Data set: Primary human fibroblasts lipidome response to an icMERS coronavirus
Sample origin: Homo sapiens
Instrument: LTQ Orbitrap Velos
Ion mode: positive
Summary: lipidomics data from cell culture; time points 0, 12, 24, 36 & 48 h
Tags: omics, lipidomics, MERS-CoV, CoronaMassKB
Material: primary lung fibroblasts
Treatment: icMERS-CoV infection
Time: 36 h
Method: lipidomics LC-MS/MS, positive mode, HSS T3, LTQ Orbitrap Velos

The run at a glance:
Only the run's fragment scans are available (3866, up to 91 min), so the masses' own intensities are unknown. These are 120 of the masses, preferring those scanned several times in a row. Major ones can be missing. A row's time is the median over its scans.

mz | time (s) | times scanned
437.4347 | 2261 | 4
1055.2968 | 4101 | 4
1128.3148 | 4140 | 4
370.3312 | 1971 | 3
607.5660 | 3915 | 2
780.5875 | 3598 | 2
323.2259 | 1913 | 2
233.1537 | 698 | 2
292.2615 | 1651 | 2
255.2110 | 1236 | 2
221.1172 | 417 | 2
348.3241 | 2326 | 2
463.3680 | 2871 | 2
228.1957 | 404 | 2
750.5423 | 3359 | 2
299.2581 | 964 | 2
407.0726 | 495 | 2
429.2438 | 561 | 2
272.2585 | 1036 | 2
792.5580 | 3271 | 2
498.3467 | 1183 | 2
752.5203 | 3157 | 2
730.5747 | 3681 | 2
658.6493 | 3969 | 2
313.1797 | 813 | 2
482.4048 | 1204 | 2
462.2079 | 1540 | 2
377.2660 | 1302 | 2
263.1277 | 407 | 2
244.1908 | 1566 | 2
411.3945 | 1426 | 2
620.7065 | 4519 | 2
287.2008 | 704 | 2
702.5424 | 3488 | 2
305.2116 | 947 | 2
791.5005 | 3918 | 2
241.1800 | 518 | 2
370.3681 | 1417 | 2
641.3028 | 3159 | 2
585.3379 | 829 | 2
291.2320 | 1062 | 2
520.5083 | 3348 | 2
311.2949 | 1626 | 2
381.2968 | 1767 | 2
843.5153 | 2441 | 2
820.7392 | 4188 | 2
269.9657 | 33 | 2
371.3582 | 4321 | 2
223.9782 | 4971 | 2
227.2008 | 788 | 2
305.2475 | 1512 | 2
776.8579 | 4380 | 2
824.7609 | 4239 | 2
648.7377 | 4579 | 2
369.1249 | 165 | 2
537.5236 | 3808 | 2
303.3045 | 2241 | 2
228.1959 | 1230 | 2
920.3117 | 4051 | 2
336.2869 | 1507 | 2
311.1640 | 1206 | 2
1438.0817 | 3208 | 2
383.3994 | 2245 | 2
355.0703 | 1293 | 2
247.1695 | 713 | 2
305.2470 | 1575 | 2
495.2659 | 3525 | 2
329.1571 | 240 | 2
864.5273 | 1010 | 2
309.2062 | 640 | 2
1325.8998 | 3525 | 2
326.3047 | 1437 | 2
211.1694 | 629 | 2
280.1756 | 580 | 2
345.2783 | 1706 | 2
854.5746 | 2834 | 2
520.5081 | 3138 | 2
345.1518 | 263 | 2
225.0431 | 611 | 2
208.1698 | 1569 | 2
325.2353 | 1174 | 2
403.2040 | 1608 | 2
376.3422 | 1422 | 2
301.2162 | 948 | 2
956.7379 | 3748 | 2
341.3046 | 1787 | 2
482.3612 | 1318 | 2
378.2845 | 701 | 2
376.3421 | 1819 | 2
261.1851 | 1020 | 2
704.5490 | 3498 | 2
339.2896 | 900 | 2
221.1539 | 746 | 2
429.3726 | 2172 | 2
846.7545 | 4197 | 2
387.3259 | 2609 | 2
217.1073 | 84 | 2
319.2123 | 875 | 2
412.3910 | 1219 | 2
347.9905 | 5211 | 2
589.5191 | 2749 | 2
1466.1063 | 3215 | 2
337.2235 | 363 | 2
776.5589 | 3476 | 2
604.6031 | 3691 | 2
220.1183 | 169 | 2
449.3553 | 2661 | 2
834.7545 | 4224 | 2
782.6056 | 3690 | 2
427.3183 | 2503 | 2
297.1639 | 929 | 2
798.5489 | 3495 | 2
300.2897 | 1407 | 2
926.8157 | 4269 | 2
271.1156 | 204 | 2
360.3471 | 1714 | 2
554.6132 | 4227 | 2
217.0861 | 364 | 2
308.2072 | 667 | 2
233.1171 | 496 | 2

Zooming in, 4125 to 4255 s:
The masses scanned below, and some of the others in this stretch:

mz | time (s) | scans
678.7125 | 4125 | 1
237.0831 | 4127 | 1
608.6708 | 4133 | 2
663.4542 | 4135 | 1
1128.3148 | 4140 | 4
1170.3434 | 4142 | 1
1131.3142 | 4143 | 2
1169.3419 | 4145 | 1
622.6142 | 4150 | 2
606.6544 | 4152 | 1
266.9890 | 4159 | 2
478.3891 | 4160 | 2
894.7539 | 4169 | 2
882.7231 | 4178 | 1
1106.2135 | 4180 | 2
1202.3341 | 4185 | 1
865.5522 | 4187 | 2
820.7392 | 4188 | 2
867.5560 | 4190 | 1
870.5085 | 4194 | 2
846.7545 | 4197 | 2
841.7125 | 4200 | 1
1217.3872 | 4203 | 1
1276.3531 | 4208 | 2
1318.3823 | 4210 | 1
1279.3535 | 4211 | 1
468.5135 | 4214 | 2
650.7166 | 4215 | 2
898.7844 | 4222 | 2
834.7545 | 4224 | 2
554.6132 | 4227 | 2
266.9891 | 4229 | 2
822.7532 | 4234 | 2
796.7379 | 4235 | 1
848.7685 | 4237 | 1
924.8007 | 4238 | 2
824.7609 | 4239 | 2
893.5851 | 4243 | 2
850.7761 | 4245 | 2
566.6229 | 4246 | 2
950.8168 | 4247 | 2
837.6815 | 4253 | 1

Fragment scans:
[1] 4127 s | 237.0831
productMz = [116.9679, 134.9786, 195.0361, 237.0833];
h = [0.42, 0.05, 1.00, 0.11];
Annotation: Reads as inorganic or metal-containing ion.

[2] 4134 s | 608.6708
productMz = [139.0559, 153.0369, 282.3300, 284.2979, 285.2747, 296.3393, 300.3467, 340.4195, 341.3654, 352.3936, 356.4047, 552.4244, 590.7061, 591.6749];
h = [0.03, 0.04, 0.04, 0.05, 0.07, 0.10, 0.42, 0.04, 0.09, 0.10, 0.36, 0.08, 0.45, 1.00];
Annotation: Ion formula probably C41H86NO+.

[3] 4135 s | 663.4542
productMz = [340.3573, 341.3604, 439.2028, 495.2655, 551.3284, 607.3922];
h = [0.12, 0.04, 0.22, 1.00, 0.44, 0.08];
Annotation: Level 2: Tris(2,4-di-tert-butylphenyl)phosphate | C42H63O4P | [M+H]+ | c1cc(C(C)(C)C)cc(C(C)(C)C)c1OP(=O)(Oc1ccc(C(C)(C)C)cc1C(C)(C)C)Oc1ccc(C(C)(C)C)cc1C(C)(C)C

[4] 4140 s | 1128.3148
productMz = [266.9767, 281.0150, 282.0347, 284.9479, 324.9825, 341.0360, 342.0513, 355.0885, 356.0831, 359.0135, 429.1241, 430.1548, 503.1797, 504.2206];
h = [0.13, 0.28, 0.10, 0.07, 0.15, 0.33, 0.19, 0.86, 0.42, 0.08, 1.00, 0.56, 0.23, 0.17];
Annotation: Reads as siloxane background ion. This scan alone may not settle the call.

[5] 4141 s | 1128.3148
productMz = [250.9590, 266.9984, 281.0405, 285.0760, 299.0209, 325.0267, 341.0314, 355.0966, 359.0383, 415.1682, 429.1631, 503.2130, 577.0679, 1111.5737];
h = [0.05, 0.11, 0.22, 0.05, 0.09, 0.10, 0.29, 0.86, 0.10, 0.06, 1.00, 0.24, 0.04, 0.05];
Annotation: Reads as siloxane background ion. This scan alone may not settle the call.

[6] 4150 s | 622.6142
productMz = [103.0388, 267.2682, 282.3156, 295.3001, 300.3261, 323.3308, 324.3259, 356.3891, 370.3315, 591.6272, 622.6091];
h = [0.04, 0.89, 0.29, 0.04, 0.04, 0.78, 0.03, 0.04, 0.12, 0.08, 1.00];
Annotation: Candidate ion formulas, none certain: C40H80NO3+ 0.78. If right, neutral C40H79NO3, [M+H]+. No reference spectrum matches.

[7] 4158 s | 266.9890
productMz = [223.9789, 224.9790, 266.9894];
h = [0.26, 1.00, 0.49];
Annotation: Reads as inorganic or metal-containing ion.

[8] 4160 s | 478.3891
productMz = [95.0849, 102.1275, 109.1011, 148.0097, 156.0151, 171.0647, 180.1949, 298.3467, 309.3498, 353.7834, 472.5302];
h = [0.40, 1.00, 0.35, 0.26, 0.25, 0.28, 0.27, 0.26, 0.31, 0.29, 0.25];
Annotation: Composition C29H52NO4+; not identified further.

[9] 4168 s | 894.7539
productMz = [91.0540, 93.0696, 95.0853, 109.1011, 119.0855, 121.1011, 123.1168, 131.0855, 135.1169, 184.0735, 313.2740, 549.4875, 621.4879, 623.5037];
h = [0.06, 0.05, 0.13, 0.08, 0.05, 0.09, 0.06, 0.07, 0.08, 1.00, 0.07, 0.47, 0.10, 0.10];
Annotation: Lipid: TG 54:7 (C57H96O6, [M+NH4]+).

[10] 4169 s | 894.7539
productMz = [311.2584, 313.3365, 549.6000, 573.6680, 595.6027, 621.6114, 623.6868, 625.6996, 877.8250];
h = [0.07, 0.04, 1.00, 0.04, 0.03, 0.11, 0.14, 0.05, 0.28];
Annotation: Ion formula probably C57H100NO6+.

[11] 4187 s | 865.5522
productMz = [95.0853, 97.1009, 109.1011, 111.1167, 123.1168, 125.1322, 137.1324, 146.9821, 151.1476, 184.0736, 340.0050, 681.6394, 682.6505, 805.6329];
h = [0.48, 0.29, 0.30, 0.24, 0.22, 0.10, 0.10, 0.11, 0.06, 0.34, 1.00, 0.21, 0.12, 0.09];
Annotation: By mass alone: 123.1168 C9H15+, 111.1167 C8H15+, 109.1011 C8H13+, 97.1009 C7H13+, 95.0853 C7H11+. Formula: undetermined. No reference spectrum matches.

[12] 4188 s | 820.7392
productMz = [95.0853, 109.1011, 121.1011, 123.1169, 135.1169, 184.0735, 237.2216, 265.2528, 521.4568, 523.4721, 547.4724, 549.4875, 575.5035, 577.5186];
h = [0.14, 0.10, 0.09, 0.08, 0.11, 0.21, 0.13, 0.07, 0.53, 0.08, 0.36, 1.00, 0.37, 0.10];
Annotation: Lipid: TG 48:2 (C51H94O6, [M+NH4]+). Sum composition; the individual chains are not resolved.

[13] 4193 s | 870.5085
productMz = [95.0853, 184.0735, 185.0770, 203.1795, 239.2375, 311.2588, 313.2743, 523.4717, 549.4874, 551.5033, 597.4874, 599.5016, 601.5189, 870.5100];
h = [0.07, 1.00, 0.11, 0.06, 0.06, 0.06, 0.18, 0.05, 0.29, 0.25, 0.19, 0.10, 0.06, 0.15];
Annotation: By mass alone: 95.0853 C7H11+. Formula: undetermined. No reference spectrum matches.

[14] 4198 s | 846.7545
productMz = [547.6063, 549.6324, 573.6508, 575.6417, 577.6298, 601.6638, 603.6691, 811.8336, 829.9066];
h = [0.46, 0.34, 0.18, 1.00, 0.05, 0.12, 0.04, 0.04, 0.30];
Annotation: Ion formula probably C53H100NO6+. This scan alone may not settle the call.

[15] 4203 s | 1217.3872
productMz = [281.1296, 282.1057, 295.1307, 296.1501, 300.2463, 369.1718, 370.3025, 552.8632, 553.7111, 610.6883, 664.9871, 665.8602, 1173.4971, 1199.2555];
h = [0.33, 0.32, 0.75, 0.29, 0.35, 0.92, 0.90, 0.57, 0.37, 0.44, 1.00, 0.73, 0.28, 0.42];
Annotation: Reads as siloxane background ion. This scan alone may not settle the call.

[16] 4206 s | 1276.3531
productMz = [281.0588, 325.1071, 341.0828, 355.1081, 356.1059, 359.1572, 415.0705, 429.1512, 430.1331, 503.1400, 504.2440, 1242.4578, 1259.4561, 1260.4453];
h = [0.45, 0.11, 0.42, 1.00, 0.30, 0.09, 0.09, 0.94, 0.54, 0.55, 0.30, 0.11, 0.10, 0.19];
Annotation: Reads as siloxane background ion. This scan alone may not settle the call.

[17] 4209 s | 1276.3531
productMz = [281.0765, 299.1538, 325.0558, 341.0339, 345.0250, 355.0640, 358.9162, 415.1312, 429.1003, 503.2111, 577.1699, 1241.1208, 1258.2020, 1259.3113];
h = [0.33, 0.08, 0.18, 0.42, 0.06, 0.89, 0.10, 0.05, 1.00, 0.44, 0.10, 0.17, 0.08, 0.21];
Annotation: Reads as siloxane background ion. This scan alone may not settle the call.

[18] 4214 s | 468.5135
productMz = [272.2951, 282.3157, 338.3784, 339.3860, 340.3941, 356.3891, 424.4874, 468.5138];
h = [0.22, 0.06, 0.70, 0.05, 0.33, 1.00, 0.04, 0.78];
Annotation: Likely formula C31H66NO ([M]+, ion C31H66NO+). Class: Organonitrogen compounds.

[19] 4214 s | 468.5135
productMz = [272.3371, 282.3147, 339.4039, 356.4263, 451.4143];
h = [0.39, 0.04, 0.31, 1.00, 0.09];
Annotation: Composition C31H66NO+; not identified further. This scan alone may not settle the call.

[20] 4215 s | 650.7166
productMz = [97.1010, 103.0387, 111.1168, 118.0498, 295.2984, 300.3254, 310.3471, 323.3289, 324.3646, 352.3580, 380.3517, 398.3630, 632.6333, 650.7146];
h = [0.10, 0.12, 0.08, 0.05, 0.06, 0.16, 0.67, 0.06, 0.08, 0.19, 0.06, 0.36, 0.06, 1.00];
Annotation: Reads as inorganic or metal-containing ion. This scan alone may not settle the call.

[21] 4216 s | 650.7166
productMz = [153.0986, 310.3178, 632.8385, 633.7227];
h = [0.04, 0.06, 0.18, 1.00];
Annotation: Reads as inorganic or metal-containing ion. This scan alone may not settle the call.

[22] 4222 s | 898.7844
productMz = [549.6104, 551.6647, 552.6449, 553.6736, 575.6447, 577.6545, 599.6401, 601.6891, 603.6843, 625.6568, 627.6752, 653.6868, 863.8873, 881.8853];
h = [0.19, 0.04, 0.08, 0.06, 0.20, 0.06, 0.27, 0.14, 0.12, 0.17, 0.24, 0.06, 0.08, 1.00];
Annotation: Ion formula probably C57H104NO6+.

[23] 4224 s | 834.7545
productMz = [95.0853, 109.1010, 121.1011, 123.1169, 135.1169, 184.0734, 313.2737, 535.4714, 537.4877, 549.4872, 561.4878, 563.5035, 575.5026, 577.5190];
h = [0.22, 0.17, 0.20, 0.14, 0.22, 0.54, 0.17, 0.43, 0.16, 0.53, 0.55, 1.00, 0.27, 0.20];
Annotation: [M+NH4]+ of TG 49:2, C52H96O6 (rule-based lipid annotation).

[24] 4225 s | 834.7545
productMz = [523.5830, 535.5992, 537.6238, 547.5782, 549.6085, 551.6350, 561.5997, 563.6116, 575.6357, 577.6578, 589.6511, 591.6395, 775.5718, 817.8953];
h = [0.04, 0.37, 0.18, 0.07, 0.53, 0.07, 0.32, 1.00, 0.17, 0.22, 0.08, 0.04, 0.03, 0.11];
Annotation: Ion formula probably C52H100NO6+. This scan alone may not settle the call.

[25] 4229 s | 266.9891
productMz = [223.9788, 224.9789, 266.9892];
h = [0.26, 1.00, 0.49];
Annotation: Reads as inorganic or metal-containing ion.

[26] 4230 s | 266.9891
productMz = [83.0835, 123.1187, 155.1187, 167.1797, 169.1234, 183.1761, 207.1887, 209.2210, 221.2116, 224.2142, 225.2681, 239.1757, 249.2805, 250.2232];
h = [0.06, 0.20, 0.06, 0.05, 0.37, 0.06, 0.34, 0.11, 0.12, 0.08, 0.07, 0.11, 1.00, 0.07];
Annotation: Reads as inorganic or metal-containing ion. This scan alone may not settle the call.

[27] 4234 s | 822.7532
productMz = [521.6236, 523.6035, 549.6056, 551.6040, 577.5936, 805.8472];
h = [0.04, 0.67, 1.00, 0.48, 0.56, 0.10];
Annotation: Ion formula probably C51H100NO6+.

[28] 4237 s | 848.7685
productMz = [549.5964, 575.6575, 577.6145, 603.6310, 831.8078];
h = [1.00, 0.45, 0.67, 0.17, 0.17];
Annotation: Ion formula probably C53H102NO6+. This scan alone may not settle the call.

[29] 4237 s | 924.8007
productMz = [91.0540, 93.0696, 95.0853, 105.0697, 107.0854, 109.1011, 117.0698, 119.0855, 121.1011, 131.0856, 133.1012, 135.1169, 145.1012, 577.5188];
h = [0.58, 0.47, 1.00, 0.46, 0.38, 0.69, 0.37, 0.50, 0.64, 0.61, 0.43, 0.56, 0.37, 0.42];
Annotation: [M+NH4]+ of TG 56:6, C59H102O6 (rule-based lipid annotation). Only the total of carbons and double bonds is known.

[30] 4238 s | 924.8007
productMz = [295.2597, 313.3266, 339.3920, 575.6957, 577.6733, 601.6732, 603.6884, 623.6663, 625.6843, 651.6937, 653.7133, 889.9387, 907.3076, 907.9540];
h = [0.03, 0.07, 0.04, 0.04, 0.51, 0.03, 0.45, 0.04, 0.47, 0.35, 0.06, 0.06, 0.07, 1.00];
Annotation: Ion formula probably C59H106NO6+. This scan alone may not settle the call.

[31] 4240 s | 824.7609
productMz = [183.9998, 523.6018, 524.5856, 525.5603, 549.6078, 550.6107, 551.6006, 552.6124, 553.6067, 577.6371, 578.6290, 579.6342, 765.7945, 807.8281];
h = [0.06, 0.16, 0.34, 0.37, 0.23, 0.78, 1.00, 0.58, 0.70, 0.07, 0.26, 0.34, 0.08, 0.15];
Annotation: Ion formula probably C51H100NO6+. What was isolated is the M+2 isotope of that ion.

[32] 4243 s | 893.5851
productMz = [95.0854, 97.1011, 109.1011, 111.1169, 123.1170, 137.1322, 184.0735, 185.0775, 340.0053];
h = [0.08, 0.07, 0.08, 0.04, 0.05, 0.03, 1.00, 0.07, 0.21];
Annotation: By mass alone: 123.1170 C9H15+, 109.1011 C8H13+, 97.1011 C7H13+, 95.0854 C7H11+. Formula: undetermined. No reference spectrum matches.

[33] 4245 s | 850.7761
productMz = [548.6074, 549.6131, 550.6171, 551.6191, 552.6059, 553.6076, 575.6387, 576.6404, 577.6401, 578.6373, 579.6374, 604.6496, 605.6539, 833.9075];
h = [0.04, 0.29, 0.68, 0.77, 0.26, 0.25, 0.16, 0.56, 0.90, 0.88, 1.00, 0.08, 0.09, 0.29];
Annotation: Ion formula probably C53H102NO6+. What was isolated is the M+2 isotope of that ion.

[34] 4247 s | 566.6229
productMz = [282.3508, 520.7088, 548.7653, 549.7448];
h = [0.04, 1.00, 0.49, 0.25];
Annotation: Composition C38H80NO+; not identified further. This scan alone may not settle the call.

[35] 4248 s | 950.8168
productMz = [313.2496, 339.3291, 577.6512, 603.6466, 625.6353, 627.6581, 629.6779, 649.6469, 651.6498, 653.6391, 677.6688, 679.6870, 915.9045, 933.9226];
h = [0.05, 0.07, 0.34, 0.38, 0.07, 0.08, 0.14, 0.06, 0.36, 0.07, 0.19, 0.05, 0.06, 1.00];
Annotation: Ion formula probably C61H108NO6+.

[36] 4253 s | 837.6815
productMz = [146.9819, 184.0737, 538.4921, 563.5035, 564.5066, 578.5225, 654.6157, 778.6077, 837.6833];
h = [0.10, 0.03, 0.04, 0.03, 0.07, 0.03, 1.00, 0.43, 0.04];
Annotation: Neutral losses: C3H9N to 778.6077. Likely the lipid SM 42:1;O2 (C47H95N2O6P, [M+Na]+).

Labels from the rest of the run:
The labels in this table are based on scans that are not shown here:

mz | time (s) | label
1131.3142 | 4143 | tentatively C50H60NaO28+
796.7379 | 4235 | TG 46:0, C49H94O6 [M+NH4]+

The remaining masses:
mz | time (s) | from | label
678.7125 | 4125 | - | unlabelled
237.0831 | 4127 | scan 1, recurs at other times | probably an inorganic or metal-containing ion (perhaps background, or a peak's tail)
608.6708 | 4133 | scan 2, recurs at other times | tentatively C41H86NO+ (perhaps background, or a peak's tail)
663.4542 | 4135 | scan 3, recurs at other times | putatively Tris(2,4-di-tert-butylphenyl)phosphate, C42H63O4P [M+H]+, usually a lab contaminant (perhaps background, or a peak's tail)
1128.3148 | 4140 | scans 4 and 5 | probably a siloxane background ion
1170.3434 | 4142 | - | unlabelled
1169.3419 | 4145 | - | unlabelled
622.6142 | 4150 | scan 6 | unlabelled
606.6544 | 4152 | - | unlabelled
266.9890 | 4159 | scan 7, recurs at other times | probably an inorganic or metal-containing ion (perhaps background, or a peak's tail)
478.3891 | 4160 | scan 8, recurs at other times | C29H52NO4+ (perhaps background, or a peak's tail)
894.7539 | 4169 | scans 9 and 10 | TG 54:7, C57H96O6 [M+NH4]+
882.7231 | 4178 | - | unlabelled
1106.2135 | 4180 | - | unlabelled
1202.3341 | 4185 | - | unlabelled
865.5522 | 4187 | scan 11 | unlabelled
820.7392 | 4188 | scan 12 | TG 48:2, C51H94O6 [M+NH4]+
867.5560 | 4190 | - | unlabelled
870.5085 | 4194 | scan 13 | unlabelled
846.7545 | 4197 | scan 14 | tentatively C53H100NO6+
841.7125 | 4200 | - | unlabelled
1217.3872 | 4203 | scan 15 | probably a siloxane background ion
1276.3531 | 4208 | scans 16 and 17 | probably a siloxane background ion
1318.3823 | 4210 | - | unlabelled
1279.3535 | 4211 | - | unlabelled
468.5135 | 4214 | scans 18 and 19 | probably C31H66NO [M]+
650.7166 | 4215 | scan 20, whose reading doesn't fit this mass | unlabelled
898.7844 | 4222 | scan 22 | tentatively C57H104NO6+
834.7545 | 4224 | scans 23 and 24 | TG 49:2, C52H96O6 [M+NH4]+
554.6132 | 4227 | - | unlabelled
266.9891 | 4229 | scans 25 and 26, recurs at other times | probably an inorganic or metal-containing ion (perhaps background, or a peak's tail)
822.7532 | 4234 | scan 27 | tentatively C51H100NO6+
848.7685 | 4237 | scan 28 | tentatively C53H102NO6+
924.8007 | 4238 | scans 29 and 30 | TG 56:6, C59H102O6 [M+NH4]+
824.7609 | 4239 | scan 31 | perhaps an isotope peak of C51H100NO6+
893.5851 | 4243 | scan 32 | unlabelled
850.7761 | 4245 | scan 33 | perhaps an isotope peak of C53H102NO6+
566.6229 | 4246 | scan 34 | probably C38H80NO+
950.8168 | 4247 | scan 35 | tentatively C61H108NO6+
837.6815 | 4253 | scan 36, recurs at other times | likely SM 42:1;O2, C47H95N2O6P [M+Na]+ (perhaps background, or a peak's tail)